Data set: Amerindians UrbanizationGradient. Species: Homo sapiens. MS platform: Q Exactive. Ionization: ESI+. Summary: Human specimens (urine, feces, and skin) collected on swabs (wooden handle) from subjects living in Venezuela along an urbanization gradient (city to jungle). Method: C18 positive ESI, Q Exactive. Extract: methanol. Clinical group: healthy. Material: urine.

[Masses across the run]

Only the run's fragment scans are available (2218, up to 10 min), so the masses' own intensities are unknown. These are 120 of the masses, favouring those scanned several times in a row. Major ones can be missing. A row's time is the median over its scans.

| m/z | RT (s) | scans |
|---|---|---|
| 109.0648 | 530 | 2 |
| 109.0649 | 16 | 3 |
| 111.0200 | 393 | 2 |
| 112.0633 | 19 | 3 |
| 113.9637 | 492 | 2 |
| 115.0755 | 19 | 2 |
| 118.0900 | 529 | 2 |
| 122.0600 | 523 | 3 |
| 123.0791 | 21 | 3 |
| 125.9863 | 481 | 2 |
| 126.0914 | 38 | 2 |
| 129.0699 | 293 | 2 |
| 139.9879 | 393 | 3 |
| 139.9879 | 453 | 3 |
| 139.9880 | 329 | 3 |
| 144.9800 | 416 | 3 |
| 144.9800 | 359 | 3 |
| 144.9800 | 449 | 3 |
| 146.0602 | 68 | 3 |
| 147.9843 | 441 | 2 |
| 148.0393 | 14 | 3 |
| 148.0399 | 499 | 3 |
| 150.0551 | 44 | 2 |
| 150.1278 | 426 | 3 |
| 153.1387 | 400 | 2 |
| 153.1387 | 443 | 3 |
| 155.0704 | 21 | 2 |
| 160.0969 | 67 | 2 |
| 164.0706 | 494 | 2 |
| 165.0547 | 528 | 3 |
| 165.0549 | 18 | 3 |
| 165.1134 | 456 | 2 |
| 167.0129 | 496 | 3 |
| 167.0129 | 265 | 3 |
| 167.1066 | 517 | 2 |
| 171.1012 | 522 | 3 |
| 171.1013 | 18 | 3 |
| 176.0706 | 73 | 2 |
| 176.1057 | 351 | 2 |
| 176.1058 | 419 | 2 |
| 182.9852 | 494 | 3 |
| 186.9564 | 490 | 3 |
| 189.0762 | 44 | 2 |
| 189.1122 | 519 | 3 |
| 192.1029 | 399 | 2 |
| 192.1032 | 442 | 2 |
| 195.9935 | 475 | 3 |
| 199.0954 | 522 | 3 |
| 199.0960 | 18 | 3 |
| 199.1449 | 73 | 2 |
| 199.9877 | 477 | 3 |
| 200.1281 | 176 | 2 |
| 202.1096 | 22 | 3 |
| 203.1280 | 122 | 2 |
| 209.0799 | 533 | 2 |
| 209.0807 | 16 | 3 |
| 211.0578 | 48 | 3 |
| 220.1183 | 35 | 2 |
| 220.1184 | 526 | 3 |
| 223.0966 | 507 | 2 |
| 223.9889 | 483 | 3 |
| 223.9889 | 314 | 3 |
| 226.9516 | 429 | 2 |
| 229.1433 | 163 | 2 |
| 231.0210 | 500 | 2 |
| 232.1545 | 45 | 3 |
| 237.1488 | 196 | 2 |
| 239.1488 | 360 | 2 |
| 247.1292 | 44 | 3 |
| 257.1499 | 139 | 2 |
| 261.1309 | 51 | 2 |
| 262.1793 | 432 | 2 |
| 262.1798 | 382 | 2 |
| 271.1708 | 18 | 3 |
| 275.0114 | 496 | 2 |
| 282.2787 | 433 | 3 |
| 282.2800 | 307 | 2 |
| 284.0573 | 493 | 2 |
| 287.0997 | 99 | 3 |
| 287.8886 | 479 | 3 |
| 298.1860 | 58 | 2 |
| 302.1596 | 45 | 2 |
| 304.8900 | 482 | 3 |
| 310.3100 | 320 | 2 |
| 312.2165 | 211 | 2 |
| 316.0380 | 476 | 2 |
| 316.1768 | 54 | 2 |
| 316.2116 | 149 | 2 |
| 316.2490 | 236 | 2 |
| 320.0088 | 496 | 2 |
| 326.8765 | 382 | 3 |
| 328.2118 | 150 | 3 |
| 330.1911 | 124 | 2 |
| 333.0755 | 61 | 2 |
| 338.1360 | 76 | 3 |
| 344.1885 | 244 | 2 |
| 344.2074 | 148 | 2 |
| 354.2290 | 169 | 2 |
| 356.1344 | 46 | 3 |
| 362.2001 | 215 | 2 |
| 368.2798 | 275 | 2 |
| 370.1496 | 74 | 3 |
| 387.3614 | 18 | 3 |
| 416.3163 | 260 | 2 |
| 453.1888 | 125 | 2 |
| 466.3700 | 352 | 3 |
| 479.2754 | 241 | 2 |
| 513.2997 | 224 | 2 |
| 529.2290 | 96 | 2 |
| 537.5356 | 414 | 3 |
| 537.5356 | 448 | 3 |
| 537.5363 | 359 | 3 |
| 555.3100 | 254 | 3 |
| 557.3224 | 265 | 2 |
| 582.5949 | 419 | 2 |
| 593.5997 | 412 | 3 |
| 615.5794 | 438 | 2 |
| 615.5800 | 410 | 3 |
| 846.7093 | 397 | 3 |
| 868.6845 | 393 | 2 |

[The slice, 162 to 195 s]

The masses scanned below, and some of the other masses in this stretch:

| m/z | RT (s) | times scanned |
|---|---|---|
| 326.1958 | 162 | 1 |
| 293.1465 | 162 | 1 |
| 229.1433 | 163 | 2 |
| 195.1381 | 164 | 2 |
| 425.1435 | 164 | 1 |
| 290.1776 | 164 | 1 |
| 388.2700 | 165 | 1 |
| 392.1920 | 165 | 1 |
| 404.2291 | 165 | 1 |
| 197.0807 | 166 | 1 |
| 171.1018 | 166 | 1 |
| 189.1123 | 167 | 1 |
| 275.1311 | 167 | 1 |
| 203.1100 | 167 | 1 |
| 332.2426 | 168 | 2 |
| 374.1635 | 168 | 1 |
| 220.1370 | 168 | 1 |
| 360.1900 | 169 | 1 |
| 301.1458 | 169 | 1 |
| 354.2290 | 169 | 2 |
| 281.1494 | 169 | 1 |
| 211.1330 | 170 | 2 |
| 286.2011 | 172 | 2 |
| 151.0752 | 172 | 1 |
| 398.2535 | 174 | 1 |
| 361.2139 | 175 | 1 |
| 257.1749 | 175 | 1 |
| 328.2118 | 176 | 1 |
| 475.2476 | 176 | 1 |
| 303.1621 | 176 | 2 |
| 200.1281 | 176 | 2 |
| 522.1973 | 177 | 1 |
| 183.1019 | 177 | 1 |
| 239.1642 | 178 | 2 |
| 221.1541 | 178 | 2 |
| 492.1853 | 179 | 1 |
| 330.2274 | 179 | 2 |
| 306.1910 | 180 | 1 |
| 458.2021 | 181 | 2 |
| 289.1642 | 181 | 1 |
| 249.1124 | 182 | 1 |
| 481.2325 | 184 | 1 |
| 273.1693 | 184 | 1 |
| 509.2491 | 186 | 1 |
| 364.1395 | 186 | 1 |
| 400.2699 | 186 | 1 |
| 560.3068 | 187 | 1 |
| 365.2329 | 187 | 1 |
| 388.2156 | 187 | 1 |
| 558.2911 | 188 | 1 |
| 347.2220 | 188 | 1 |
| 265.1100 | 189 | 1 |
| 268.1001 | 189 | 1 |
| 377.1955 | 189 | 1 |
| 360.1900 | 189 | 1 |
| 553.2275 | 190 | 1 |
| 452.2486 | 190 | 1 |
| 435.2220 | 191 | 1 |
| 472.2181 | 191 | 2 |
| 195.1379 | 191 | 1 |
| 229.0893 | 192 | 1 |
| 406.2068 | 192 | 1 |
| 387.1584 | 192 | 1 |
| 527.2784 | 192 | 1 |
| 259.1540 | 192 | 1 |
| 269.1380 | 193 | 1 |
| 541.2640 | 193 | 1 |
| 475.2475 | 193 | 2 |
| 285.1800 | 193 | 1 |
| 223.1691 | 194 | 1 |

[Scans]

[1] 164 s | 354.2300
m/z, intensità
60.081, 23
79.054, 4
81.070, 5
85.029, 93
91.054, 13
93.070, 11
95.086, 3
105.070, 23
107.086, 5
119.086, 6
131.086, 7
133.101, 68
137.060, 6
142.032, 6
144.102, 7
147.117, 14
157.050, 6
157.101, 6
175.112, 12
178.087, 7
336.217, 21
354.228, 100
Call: A weak lead: CAR 12:3;O, C19H31NO5, [M+H]+.
Peaks: 354.228 precursor; 336.217 C19H30NO4+ (H2O lost); 178.087 C10H12NO2+; 175.112 C12H15O+; 157.101 C12H13+; 157.050 C7H9O4+; 147.117 C11H15+; 144.102 C7H14NO2+; 137.060 C8H9O2+; 133.101 C10H13+; 131.086 C10H11+; 119.086 C9H11+; 107.086 C8H11+; 105.070 C8H9+; 93.070 C7H9+; 91.054 C7H7+; 85.029 C4H5O2+; 81.070 C6H9+; 79.054 C6H7+; 60.081 C3H10N+

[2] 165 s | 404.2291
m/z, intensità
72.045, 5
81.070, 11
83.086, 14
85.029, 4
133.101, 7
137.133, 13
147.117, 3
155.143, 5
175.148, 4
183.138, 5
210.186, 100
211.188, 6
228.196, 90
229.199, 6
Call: Best ion formula, uncertain: C19H34NO8+.
Peaks: 228.196 C13H26NO2+; 210.186 C13H24NO+; 183.138 C11H19O2+; 175.148 C13H19+; 155.143 C10H19O+; 137.133 C10H17+; 133.101 C10H13+; 83.086 C6H11+; 81.070 C6H9+; 72.045 C3H6NO+

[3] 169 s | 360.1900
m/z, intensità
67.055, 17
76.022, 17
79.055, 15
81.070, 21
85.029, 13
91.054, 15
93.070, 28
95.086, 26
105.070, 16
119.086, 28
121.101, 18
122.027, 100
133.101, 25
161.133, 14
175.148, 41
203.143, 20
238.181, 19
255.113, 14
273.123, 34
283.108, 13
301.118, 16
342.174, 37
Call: By mass alone: 161.133 C12H17+, 133.101 C10H13+, 121.101 C9H13+, 119.086 C9H11+, 105.070 C8H9+, 95.086 C7H11+, 93.070 C7H9+, 91.054 C7H7+, 85.029 C4H5O2+, 81.070 C6H9+, 79.055 C6H7+, 67.055 C5H7+.

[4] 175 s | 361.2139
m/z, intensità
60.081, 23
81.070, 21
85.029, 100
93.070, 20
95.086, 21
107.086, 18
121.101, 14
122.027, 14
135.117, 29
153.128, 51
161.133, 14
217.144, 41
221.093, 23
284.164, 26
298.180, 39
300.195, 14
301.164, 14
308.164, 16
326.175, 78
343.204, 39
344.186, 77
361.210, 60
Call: Best ion formula, uncertain: C20H29N2O4+. A better scan would help confirm this.
Peaks: 361.210 precursor; 344.186 C20H26NO4+ (NH3 lost); 326.175 C20H24NO3+ (H2O + NH3 lost); 308.164 C20H22NO2+ (2 H2O + NH3 lost); 300.195 C19H26NO2+ (CH3NO2 lost); 298.180 C19H24NO2+ (CH5NO2 lost); 284.164 C18H22NO2+ (C2H7NO2 lost); 221.093 C11H13N2O3+; 217.144 C11H21O4+; 161.133 C12H17+; 153.128 C10H17O+; 135.117 C10H15+; 121.101 C9H13+; 107.086 C8H11+; 95.086 C7H11+; 93.070 C7H9+; 85.029 C4H5O2+; 81.070 C6H9+; 60.081 C3H10N+

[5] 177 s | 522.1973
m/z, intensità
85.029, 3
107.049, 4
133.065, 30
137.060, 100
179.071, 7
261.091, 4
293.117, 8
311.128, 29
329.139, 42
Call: Ion C25H32NO11+, likely [M+NH4]+ of C25H28O11; structure open.
Peaks: 329.139 C19H21O5+; 311.128 C19H19O4+; 293.117 C19H17O3+; 261.091 C18H13O2+; 179.071 C10H11O3+; 137.060 C8H9O2+; 133.065 C9H9O+

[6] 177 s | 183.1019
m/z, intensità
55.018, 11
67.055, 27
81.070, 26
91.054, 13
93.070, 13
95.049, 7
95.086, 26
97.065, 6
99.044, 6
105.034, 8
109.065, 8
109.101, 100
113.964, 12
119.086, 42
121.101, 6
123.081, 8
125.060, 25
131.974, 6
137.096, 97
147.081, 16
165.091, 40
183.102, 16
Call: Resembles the [M+H]+ spectrum of Terrein (CCCC1CC(=O)C(=O)C1=O, m/z 155.0703); the precursor differs by +C2H4. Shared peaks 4, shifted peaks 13. Likely C10H14O3, observed as [M+H]+. The formula is firmer than the structure.
Peaks: 183.102 precursor; 165.091 C10H13O2+ (H2O lost); 147.081 C10H11O+ (2 H2O lost); 137.096 C9H13O+ (CH2O2 lost); 123.081 C8H11O+ (C2H4O2 lost); 121.101 C9H13+ (CH2O3 lost); 119.086 C9H11+ (CH2O2 + H2O lost); 109.101 C8H13+ (C2H2O3 lost); 109.065 C7H9O+ (C3H6O2 lost); 99.044 C5H7O2+ (C5H8O lost); 97.065 C6H9O+ (C4H6O2 lost); 95.086 C7H11+ (C3H4O3 lost); 95.049 C6H7O+ (C4H8O2 lost); 93.070 C7H9+ (C3H6O3 lost); 91.054 C7H7+ (C3H8O3 lost); 81.070 C6H9+; 67.055 C5H7+; 55.018 C3H3O+

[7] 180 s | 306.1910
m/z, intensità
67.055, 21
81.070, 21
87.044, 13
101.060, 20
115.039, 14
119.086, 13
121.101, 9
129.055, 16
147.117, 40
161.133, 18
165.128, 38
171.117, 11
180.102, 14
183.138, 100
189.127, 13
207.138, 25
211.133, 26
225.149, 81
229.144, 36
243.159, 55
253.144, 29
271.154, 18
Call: Ion C14H28NO6+, likely [M+NH4]+ of C14H24O6; structure open.
Peaks: 271.154 C14H23O5+ (H2O + NH3 lost); 253.144 C14H21O4+ (2 H2O + NH3 lost); 243.159 C13H23O4+ (CH5NO2 lost); 229.144 C12H21O4+ (C2H7NO2 lost); 225.149 C13H21O3+; 211.133 C12H19O3+; 207.138 C13H19O2+; 189.127 C13H17O+; 183.138 C11H19O2+; 171.117 C13H15+; 165.128 C11H17O+; 161.133 C12H17+; 147.117 C11H15+; 129.055 C6H9O3+; 121.101 C9H13+; 119.086 C9H11+; 115.039 C5H7O3+; 101.060 C5H9O2+; 87.044 C4H7O2+; 81.070 C6H9+; 67.055 C5H7+

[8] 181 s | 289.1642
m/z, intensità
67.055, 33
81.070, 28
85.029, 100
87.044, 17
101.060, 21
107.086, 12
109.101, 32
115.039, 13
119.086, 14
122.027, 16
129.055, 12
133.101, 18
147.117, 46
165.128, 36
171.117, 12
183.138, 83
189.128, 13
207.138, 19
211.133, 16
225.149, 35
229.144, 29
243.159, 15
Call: Comes out with scan 7, and the two masses fit one molecule, C14H24O6, as [M+NH4]+ there and [M+H]+ here. The ion is then C14H25O6+.
Peaks: 243.159 C13H23O4+ (CH2O2 lost); 229.144 C12H21O4+ (C2H4O2 lost); 225.149 C13H21O3+ (CH2O2 + H2O lost); 211.133 C12H19O3+ (C2H6O3 lost); 207.138 C13H19O2+; 189.128 C13H17O+; 183.138 C11H19O2+; 171.117 C13H15+; 165.128 C11H17O+; 147.117 C11H15+; 133.101 C10H13+; 129.055 C6H9O3+; 119.086 C9H11+; 115.039 C5H7O3+; 109.101 C8H13+; 107.086 C8H11+; 101.060 C5H9O2+; 87.044 C4H7O2+; 85.029 C4H5O2+; 81.070 C6H9+; 67.055 C5H7+

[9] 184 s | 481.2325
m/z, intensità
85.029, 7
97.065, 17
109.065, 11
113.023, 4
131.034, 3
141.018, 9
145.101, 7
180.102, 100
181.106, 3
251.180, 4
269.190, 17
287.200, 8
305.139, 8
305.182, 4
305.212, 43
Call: Candidate ion formulas, none certain: C27H33N2O6+ 0.29. By mass alone: 145.101 C11H13+, 109.065 C7H9O+, 97.065 C6H9O+, 85.029 C4H5O2+.

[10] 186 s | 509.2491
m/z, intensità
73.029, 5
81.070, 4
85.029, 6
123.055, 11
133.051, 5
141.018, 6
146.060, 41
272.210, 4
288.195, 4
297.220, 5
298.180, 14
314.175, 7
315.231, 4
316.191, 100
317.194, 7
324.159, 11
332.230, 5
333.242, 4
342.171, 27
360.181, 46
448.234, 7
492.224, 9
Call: Ion C25H37N2O9+, likely [M+NH4]+ of C25H33NO9; structure open.
Peaks: 492.224 C25H34NO9+ (NH3 lost); 448.234 C24H34NO7+ (CH3NO2 lost); 360.181 C20H26NO5+; 342.171 C20H24NO4+; 333.242 C21H33O3+; 316.191 C19H26NO3+; 315.231 C21H31O2+; 314.175 C19H24NO3+; 298.180 C19H24NO2+; 297.220 C21H29O+; 288.195 C18H26NO2+; 146.060 C9H8NO+; 141.018 C6H5O4+; 123.055 C6H7N2O+; 85.029 C4H5O2+; 81.070 C6H9+; 73.029 C3H5O2+

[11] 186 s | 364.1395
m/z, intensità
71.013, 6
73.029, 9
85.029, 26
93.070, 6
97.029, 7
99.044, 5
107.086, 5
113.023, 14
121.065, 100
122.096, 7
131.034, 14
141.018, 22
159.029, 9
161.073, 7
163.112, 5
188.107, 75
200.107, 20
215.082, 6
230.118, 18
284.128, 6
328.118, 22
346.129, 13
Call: Ion C18H22NO7+, likely [M+H]+ of C18H21NO7; structure open. Class: Organooxygen compounds.
Peaks: 346.129 C18H20NO6+ (H2O lost); 328.118 C18H18NO5+ (2 H2O lost); 284.128 C17H18NO3+ (CH4O4 lost); 230.118 C14H16NO2+; 200.107 C13H14NO+; 188.107 C12H14NO+; 163.112 C11H15O+; 159.029 C6H7O5+; 141.018 C6H5O4+; 131.034 C5H7O4+; 122.096 C8H12N+; 121.065 C8H9O+; 113.023 C5H5O3+; 107.086 C8H11+; 99.044 C5H7O2+; 97.029 C5H5O2+; 93.070 C7H9+; 85.029 C4H5O2+; 73.029 C3H5O2+; 71.013 C3H3O2+

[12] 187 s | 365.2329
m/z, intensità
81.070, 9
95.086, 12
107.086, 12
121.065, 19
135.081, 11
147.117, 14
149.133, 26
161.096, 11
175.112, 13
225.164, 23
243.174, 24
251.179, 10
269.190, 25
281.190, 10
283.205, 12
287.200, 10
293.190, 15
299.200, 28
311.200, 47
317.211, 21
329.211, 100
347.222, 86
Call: Tentatively Tetrahydrocortisone, CC12CCC(O)CC1CCC1C2C(=O)CC2(C)C1CCC2(O)C(=O)CO or a related isomer (C21H32O5, [M+H]+).
Chance of each structure for C21H32O5 [M+H]+: Tetrahydrocortisone, CC12CCC(O)CC1CCC1C2C(=O)CC2(C)C1CCC2(O)C(=O)CO, p=0.44; 18-Hydroxy-11-dehydrotetrahydrocorticosterone, CC12CCC(O)CC1CCC1C2C(=O)CC2(CO)C(C(=O)CO)CCC12, p=0.09; CC12C=CC(=O)CC1CCC1C2CCC2(C)C1C(O)CC2(O)C(O)CO, p=0.04; CC12C(=CC(=O)CC1O)CCC1C2CCC2(C)C1CCC2(O)C(O)CO, p=0.04; other, p=0.39
Peaks: 347.222 C21H31O4+ (H2O lost); 329.211 C21H29O3+ (2 H2O lost); 317.211 C20H29O3+ (CH4O2 lost); 311.200 C21H27O2+ (3 H2O lost); 299.200 C20H27O2+; 293.190 C21H25O+; 287.200 C19H27O2+ (C2H6O3 lost); 283.205 C20H27O+; 281.190 C20H25O+; 269.190 C19H25O+; 251.179 C19H23+; 243.174 C17H23O+; 175.112 C12H15O+; 161.096 C11H13O+; 149.133 C11H17+; 147.117 C11H15+; 135.081 C9H11O+; 121.065 C8H9O+; 107.086 C8H11+; 95.086 C7H11+; 81.070 C6H9+

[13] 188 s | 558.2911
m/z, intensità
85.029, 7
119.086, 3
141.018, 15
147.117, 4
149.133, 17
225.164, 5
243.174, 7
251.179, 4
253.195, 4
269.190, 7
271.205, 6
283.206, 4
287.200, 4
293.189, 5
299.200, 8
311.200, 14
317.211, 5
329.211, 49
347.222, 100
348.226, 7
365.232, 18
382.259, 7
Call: Ion C27H44NO11+, likely [M+NH4]+ of C27H40O11; structure open.
Chance of each structure for C27H40O11 [M+NH4]+: CC12CCC(OC3OC(C(=O)O)C(O)C(O)C3O)CC1CCC1C2C(=O)CC2(C)C1CCC2(O)C(=O)CO, p=0.30; CC12CCC(O)CC1CCC1C2C(=O)CC2(C)C1CCC2(O)C(=O)COC1OC(C(=O)O)C(O)C(O)C1O, p=0.19; other, p=0.51
Peaks: 382.259 C21H36NO5+; 365.232 C21H33O5+; 347.222 C21H31O4+; 329.211 C21H29O3+; 317.211 C20H29O3+; 299.200 C20H27O2+; 293.189 C21H25O+; 271.205 C19H27O+; 269.190 C19H25O+; 253.195 C19H25+; 243.174 C17H23O+; 225.164 C17H21+; 149.133 C11H17+; 147.117 C11H15+; 141.018 C6H5O4+; 85.029 C4H5O2+

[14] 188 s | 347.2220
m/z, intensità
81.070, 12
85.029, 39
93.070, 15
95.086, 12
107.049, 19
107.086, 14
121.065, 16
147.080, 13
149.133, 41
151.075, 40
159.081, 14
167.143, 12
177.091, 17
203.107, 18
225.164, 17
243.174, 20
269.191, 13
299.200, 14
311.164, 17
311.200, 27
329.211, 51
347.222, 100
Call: Appears at about the same time as scan 12, and together they fit one molecule, C21H32O5, as [M+H]+ there and [M+H-H2O]+ here. So this ion is probably C21H31O4+.
Peaks: 347.222 precursor; 329.211 C21H29O3+ (H2O lost); 311.200 C21H27O2+ (2 H2O lost); 299.200 C20H27O2+ (CH4O2 lost); 269.191 C19H25O+ (C2H6O3 lost); 243.174 C17H23O+; 225.164 C17H21+; 203.107 C13H15O2+; 177.091 C11H13O2+; 167.143 C11H19O+; 159.081 C11H11O+; 151.075 C9H11O2+; 149.133 C11H17+; 147.080 C10H11O+; 121.065 C8H9O+; 107.086 C8H11+; 107.049 C7H7O+; 95.086 C7H11+; 93.070 C7H9+; 85.029 C4H5O2+; 81.070 C6H9+

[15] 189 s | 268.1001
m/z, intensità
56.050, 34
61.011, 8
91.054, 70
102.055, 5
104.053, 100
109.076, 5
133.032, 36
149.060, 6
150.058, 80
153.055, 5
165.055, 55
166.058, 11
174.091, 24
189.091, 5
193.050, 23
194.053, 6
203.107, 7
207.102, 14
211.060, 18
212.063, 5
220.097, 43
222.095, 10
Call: [M+H]+ of C13H17NO3S; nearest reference CSCCC(NC(=O)Cc1ccccc1)C(=O)O, or a close isomer.
Peaks: 222.095 C12H16NOS+ (CH2O2 lost); 220.097 C12H14NO3+ (CH4S lost); 174.091 C11H12NO+ (C2H6O2S lost); 150.058 C5H12NO2S+; 133.032 C5H9O2S+; 104.053 C4H10NS+; 102.055 C4H8NO2+; 91.054 C7H7+; 61.011 C2H5S+; 56.050 C3H6N+

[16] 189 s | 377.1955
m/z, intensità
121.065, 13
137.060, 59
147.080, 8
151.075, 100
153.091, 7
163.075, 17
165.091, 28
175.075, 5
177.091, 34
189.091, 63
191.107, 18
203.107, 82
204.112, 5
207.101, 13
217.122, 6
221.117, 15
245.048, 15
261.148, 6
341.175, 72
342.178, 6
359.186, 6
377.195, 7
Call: Ion formula C21H29O6+; adduct and structure open. Class: Dibenzylbutane lignans.
Peaks: 377.195 precursor; 359.186 C21H27O5+ (H2O lost); 341.175 C21H25O4+ (2 H2O lost); 261.148 C16H21O3+; 221.117 C13H17O3+; 217.122 C14H17O2+; 207.101 C12H15O3+; 203.107 C13H15O2+; 191.107 C12H15O2+; 189.091 C12H13O2+; 177.091 C11H13O2+; 175.075 C11H11O2+; 165.091 C10H13O2+; 163.075 C10H11O2+; 153.091 C9H13O2+; 151.075 C9H11O2+; 147.080 C10H11O+; 137.060 C8H9O2+; 121.065 C8H9O+

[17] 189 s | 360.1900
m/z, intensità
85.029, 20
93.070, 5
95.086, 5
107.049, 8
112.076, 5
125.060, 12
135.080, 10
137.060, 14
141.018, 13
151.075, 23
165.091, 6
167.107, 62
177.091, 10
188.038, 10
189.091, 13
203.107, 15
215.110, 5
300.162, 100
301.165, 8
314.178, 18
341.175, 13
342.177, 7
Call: By mass alone: 95.086 C7H11+, 93.070 C7H9+, 85.029 C4H5O2+.

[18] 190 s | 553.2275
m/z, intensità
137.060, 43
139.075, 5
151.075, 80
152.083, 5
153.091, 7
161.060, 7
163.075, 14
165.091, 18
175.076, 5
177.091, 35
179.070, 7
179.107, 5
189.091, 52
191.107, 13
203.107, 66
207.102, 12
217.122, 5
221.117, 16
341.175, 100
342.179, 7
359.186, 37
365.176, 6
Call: Ion C27H37O12+, likely [M+H]+ of C27H36O12; structure open.
Peaks: 359.186 C21H27O5+; 341.175 C21H25O4+; 221.117 C13H17O3+; 217.122 C14H17O2+; 207.102 C12H15O3+; 203.107 C13H15O2+; 191.107 C12H15O2+; 189.091 C12H13O2+; 179.107 C11H15O2+; 179.070 C10H11O3+; 177.091 C11H13O2+; 175.076 C11H11O2+; 165.091 C10H13O2+; 163.075 C10H11O2+; 161.060 C10H9O2+; 153.091 C9H13O2+; 151.075 C9H11O2+; 139.075 C8H11O2+; 137.060 C8H9O2+

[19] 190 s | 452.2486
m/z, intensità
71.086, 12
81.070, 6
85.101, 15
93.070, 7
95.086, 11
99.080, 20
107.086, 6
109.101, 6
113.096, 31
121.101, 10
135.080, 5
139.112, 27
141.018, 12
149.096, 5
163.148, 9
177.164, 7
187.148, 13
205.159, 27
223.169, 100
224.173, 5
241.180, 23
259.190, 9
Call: Ion C20H38NO10+, likely [M+NH4]+ of C20H34O10; structure open.
Peaks: 259.190 C14H27O4+; 241.180 C14H25O3+; 223.169 C14H23O2+; 205.159 C14H21O+; 187.148 C14H19+; 177.164 C13H21+; 163.148 C12H19+; 149.096 C10H13O+; 141.018 C6H5O4+; 139.112 C9H15O+; 135.080 C9H11O+; 121.101 C9H13+; 113.096 C7H13O+; 109.101 C8H13+; 107.086 C8H11+; 99.080 C6H11O+; 95.086 C7H11+; 93.070 C7H9+; 85.101 C6H13+; 81.070 C6H9+; 71.086 C5H11+

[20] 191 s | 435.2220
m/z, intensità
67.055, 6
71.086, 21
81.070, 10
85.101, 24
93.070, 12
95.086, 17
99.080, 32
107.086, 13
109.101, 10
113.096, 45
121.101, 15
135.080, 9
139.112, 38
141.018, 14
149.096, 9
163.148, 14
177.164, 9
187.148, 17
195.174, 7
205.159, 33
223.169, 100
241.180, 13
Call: Elutes with scan 19, and together they fit one molecule, C20H34O10, as [M+NH4]+ there and [M+H]+ here. So this ion is probably C20H35O10+.
Peaks: 241.180 C14H25O3+; 223.169 C14H23O2+; 205.159 C14H21O+; 195.174 C13H23O+; 187.148 C14H19+; 177.164 C13H21+; 163.148 C12H19+; 149.096 C10H13O+; 141.018 C6H5O4+; 139.112 C9H15O+; 135.080 C9H11O+; 121.101 C9H13+; 113.096 C7H13O+; 109.101 C8H13+; 107.086 C8H11+; 99.080 C6H11O+; 95.086 C7H11+; 93.070 C7H9+; 85.101 C6H13+; 81.070 C6H9+; 71.086 C5H11+; 67.055 C5H7+

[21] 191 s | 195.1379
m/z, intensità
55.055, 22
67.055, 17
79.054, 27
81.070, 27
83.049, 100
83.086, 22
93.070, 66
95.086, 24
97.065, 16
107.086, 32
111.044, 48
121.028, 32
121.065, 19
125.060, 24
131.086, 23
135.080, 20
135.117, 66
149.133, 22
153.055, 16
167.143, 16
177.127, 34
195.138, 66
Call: Ion formula C12H19O2+; adduct and structure open.
Peaks: 195.138 precursor; 177.127 C12H17O+ (H2O lost); 167.143 C11H19O+ (CO lost); 149.133 C11H17+ (CH2O2 lost); 135.117 C10H15+ (C2H4O2 lost); 135.080 C9H11O+ (C3H8O lost); 131.086 C10H11+; 125.060 C7H9O2+ (C5H10 lost); 121.065 C8H9O+ (C4H10O lost); 111.044 C6H7O2+ (C6H12 lost); 107.086 C8H11+ (C4H8O2 lost); 97.065 C6H9O+ (C6H10O lost); 95.086 C7H11+; 93.070 C7H9+; 83.086 C6H11+; 83.049 C5H7O+; 81.070 C6H9+; 79.054 C6H7+; 67.055 C5H7+; 55.055 C4H7+

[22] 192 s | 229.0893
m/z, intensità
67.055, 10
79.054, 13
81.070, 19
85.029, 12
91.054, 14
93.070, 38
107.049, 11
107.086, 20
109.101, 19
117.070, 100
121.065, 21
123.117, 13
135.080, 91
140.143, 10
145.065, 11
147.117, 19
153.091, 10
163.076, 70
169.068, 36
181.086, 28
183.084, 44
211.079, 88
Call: Ion formula C11H17O3S+; adduct and structure open.
Peaks: 211.079 C11H15O2S+ (H2O lost); 183.084 C10H15OS+ (CH2O2 lost); 181.086 C10H13O3+ (CH4S lost); 169.068 C9H13OS+ (C2H4O2 lost); 163.076 C10H11O2+; 153.091 C9H13O2+ (C2H4OS lost); 147.117 C11H15+ (H2O3S lost); 145.065 C10H9O+; 135.080 C9H11O+ (C2H6O2S lost); 123.117 C9H15+; 121.065 C8H9O+; 117.070 C9H9+; 109.101 C8H13+; 107.086 C8H11+; 107.049 C7H7O+; 93.070 C7H9+; 91.054 C7H7+; 85.029 C4H5O2+; 81.070 C6H9+; 79.054 C6H7+; 67.055 C5H7+

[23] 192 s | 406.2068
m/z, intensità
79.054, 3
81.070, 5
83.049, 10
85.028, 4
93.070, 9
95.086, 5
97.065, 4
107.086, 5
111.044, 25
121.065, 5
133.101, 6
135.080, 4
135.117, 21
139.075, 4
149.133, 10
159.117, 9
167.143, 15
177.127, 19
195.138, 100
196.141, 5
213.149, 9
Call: Ion C18H32NO9+, likely [M+NH4]+ of C18H28O9; structure open.
Peaks: 213.149 C12H21O3+; 195.138 C12H19O2+; 177.127 C12H17O+; 167.143 C11H19O+; 159.117 C12H15+; 149.133 C11H17+; 139.075 C8H11O2+; 135.117 C10H15+; 133.101 C10H13+; 121.065 C8H9O+; 111.044 C6H7O2+; 107.086 C8H11+; 97.065 C6H9O+; 95.086 C7H11+; 93.070 C7H9+; 83.049 C5H7O+; 81.070 C6H9+

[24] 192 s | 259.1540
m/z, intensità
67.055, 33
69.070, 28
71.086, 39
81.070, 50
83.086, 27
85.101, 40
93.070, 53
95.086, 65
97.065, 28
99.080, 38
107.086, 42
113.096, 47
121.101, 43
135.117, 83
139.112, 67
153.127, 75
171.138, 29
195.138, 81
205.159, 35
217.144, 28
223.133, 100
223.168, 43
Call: Ion C13H23O5+, likely [M+H]+ of C13H22O5; structure open.
Chance of each structure for C13H22O5 [M+H]+: 3-oxotridecanedioic acid, O=C(O)CCCCCCCCCC(=O)CC(=O)O (in silico), p=0.09; 2-oxotridecanedioic acid, O=C(O)CCCCCCCCCCC(=O)C(=O)O, p=0.05; other, p=0.86
Peaks: 223.133 C13H19O3+ (2 H2O lost); 217.144 C11H21O4+ (C2H2O lost); 195.138 C12H19O2+ (CH2O2 + H2O lost); 171.138 C10H19O2+ (C3H4O3 lost); 153.127 C10H17O+; 139.112 C9H15O+; 135.117 C10H15+; 121.101 C9H13+; 113.096 C7H13O+; 107.086 C8H11+; 99.080 C6H11O+; 97.065 C6H9O+; 95.086 C7H11+; 93.070 C7H9+; 85.101 C6H13+; 83.086 C6H11+; 81.070 C6H9+; 71.086 C5H11+; 69.070 C5H9+; 67.055 C5H7+

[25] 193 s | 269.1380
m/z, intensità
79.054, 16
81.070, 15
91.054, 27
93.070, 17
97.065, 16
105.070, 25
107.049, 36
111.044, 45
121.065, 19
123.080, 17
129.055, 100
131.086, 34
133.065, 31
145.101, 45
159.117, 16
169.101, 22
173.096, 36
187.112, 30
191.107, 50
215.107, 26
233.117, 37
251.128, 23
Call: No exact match. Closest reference: Verrucarol, CC1=CC2OC3CC(O)C(C)(C2(CO)CC1)C31CO1 ([M+H]+ 267.1591), shifted by +1.9793 (+O -CH2). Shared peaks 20, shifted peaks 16. So [M+H]+ of C14H20O5. The link is tentative.
Peaks: 251.128 C14H19O4+ (H2O lost); 233.117 C14H17O3+ (2 H2O lost); 215.107 C14H15O2+ (3 H2O lost); 191.107 C12H15O2+ (C2H6O3 lost); 187.112 C13H15O+; 173.096 C12H13O+; 169.101 C13H13+; 159.117 C12H15+; 145.101 C11H13+; 133.065 C9H9O+; 131.086 C10H11+; 129.055 C6H9O3+; 123.080 C8H11O+; 121.065 C8H9O+; 111.044 C6H7O2+; 107.049 C7H7O+; 105.070 C8H9+; 97.065 C6H9O+; 93.070 C7H9+; 91.054 C7H7+; 81.070 C6H9+; 79.054 C6H7+

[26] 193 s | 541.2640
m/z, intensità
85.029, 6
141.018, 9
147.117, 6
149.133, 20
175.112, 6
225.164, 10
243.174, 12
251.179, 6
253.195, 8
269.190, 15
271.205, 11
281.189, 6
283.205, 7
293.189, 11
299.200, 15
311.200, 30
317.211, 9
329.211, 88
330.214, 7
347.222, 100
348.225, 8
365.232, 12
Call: Elutes with scan 13, and the two masses fit one molecule, C27H40O11, as [M+NH4]+ there and [M+H]+ here. Tentatively CC12CCC(OC3OC(C(=O)O)C(O)C(O)C3O)CC1CCC1C2C(=O)CC2(C)C1CCC2(O)C(=O)CO or a related isomer (C27H40O11, [M+H]+).
Chance of each structure for C27H40O11 [M+H]+: CC12CCC(OC3OC(C(=O)O)C(O)C(O)C3O)CC1CCC1C2C(=O)CC2(C)C1CCC2(O)C(=O)CO, p=0.33; CC12CCC(O)CC1CCC1C2C(=O)CC2(C)C1CCC2(O)C(=O)COC1OC(C(=O)O)C(O)C(O)C1O, p=0.23; other, p=0.44
Peaks: 365.232 C21H33O5+; 347.222 C21H31O4+; 329.211 C21H29O3+; 317.211 C20H29O3+; 311.200 C21H27O2+; 299.200 C20H27O2+; 293.189 C21H25O+; 283.205 C20H27O+; 281.189 C20H25O+; 271.205 C19H27O+; 269.190 C19H25O+; 253.195 C19H25+; 251.179 C19H23+; 243.174 C17H23O+; 225.164 C17H21+; 175.112 C12H15O+; 149.133 C11H17+; 147.117 C11H15+; 141.018 C6H5O4+; 85.029 C4H5O2+

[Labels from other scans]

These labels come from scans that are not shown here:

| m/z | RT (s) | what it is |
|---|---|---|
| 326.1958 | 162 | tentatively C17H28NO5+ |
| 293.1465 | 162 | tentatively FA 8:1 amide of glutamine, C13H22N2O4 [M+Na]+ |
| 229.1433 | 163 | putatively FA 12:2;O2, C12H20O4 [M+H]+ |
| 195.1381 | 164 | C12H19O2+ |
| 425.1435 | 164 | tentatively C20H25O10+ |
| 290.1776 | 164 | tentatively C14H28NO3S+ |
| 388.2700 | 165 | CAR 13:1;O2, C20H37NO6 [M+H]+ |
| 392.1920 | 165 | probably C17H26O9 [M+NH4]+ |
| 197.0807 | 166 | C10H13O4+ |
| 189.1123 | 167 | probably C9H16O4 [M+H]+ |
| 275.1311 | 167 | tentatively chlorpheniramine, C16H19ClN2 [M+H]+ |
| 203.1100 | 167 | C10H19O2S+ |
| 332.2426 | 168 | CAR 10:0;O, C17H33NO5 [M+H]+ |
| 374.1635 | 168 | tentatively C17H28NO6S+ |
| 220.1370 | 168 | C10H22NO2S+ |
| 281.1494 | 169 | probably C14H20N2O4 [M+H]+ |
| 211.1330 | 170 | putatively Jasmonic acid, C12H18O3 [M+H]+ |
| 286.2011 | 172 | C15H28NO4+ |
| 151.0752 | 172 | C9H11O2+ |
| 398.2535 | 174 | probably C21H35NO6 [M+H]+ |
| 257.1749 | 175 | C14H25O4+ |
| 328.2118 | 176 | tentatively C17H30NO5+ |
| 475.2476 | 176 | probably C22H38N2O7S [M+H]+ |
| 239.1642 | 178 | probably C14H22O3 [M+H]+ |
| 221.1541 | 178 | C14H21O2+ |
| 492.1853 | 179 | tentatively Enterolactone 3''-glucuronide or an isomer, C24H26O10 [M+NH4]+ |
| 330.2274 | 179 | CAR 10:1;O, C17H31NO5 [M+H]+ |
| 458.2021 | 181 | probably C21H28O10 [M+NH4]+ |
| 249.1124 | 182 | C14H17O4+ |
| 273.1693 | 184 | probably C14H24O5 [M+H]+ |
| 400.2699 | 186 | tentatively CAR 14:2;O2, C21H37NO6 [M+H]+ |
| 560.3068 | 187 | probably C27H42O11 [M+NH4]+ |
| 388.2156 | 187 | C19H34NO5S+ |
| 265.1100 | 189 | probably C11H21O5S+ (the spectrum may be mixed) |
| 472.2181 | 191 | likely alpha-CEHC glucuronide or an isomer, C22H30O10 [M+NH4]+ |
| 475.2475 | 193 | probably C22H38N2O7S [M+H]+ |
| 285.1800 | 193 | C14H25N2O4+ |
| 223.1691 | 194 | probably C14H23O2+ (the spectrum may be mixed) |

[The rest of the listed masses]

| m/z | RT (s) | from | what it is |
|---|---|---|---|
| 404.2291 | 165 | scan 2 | tentatively C19H34NO8+ |
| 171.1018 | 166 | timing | probably [M+H-H2O]+ of the molecule that gives 189.1123 (C9H16O4) |
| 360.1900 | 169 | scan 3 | unknown |
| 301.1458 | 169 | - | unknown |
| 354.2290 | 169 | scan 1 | tentatively CAR 12:3;O, C19H31NO5 [M+H]+ |
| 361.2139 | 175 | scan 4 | tentatively C20H29N2O4+ |
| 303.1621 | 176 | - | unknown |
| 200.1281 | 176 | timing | probably [M+NH4]+ of the molecule that gives 183.1019 (C10H14O3) |
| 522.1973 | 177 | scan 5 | probably C25H28O11 [M+NH4]+ |
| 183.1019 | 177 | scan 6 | probably C10H14O3 [M+H]+ |
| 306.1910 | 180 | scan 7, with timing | probably [M+NH4]+ of the molecule that gives 289.1642 (C14H24O6) |
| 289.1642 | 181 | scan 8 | probably C14H24O6 [M+H]+ |
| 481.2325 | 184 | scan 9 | unknown |
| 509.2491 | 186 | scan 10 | probably C25H33NO9 [M+NH4]+ |
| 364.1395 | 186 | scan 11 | probably C18H21NO7 [M+H]+ |
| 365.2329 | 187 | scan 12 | tentatively Tetrahydrocortisone or an isomer, C21H32O5 [M+H]+ |
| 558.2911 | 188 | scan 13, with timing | probably [M+NH4]+ of the molecule that gives 541.2640 (C27H40O11) |
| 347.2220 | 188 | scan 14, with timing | probably [M+H-H2O]+ of the molecule that gives 365.2329 (tentatively Tetrahydrocortisone or an isomer) |
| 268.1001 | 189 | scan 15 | tentatively CSCCC(NC(=O)Cc1ccccc1)C(=O)O or an isomer, C13H17NO3S [M+H]+ |
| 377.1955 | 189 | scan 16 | C21H29O6+ |
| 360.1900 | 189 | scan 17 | unknown |
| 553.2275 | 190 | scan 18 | probably C27H36O12 [M+H]+ |
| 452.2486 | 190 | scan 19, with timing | probably [M+NH4]+ of the molecule that gives 435.2220 (C20H34O10) |
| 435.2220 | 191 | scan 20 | probably C20H34O10 [M+H]+ |
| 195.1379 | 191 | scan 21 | C12H19O2+ |
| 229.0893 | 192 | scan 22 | C11H17O3S+ |
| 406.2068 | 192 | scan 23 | probably C18H28O9 [M+NH4]+ |
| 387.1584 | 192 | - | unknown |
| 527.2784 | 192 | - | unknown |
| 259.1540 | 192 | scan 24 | probably C13H22O5 [M+H]+ |
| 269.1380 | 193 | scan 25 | probably C14H20O5 [M+H]+ |
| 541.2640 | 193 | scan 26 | tentatively CC12CCC(OC3OC(C(=O)O)C(O)C(O)C3O)CC1CCC1C2C(=O)CC2(C)C1CCC2(O)C(=O)CO or an isomer, C27H40O11 [M+H]+ |

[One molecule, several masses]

- At 167 s, 2 masses probably come from one molecule, C9H16O4: 189.1123 [M+H]+ and 171.1018 [M+H-H2O]+.
- At 177 s, 2 masses probably come from one molecule, C10H14O3: 183.1019 [M+H]+ and 200.1281 [M+NH4]+.
- At 181 s, 2 masses probably come from one molecule, C14H24O6: 289.1642 [M+H]+ and 306.1910 [M+NH4]+.
- At 187 s, 2 masses probably come from one molecule, tentatively Tetrahydrocortisone or an isomer (C21H32O5): 365.2329 [M+H]+ and 347.2220 [M+H-H2O]+.
- At 191 s, 2 masses probably come from one molecule, C20H34O10: 435.2220 [M+H]+ and 452.2486 [M+NH4]+.
- At 193 s, 2 masses probably come from one molecule, tentatively CC12CCC(OC3OC(C(=O)O)C(O)C(O)C3O)CC1CCC1C2C(=O)CC2(C)C1CCC2(O)C(=O)CO or an isomer (C27H40O11): 541.2640 [M+H]+ and 558.2911 [M+NH4]+.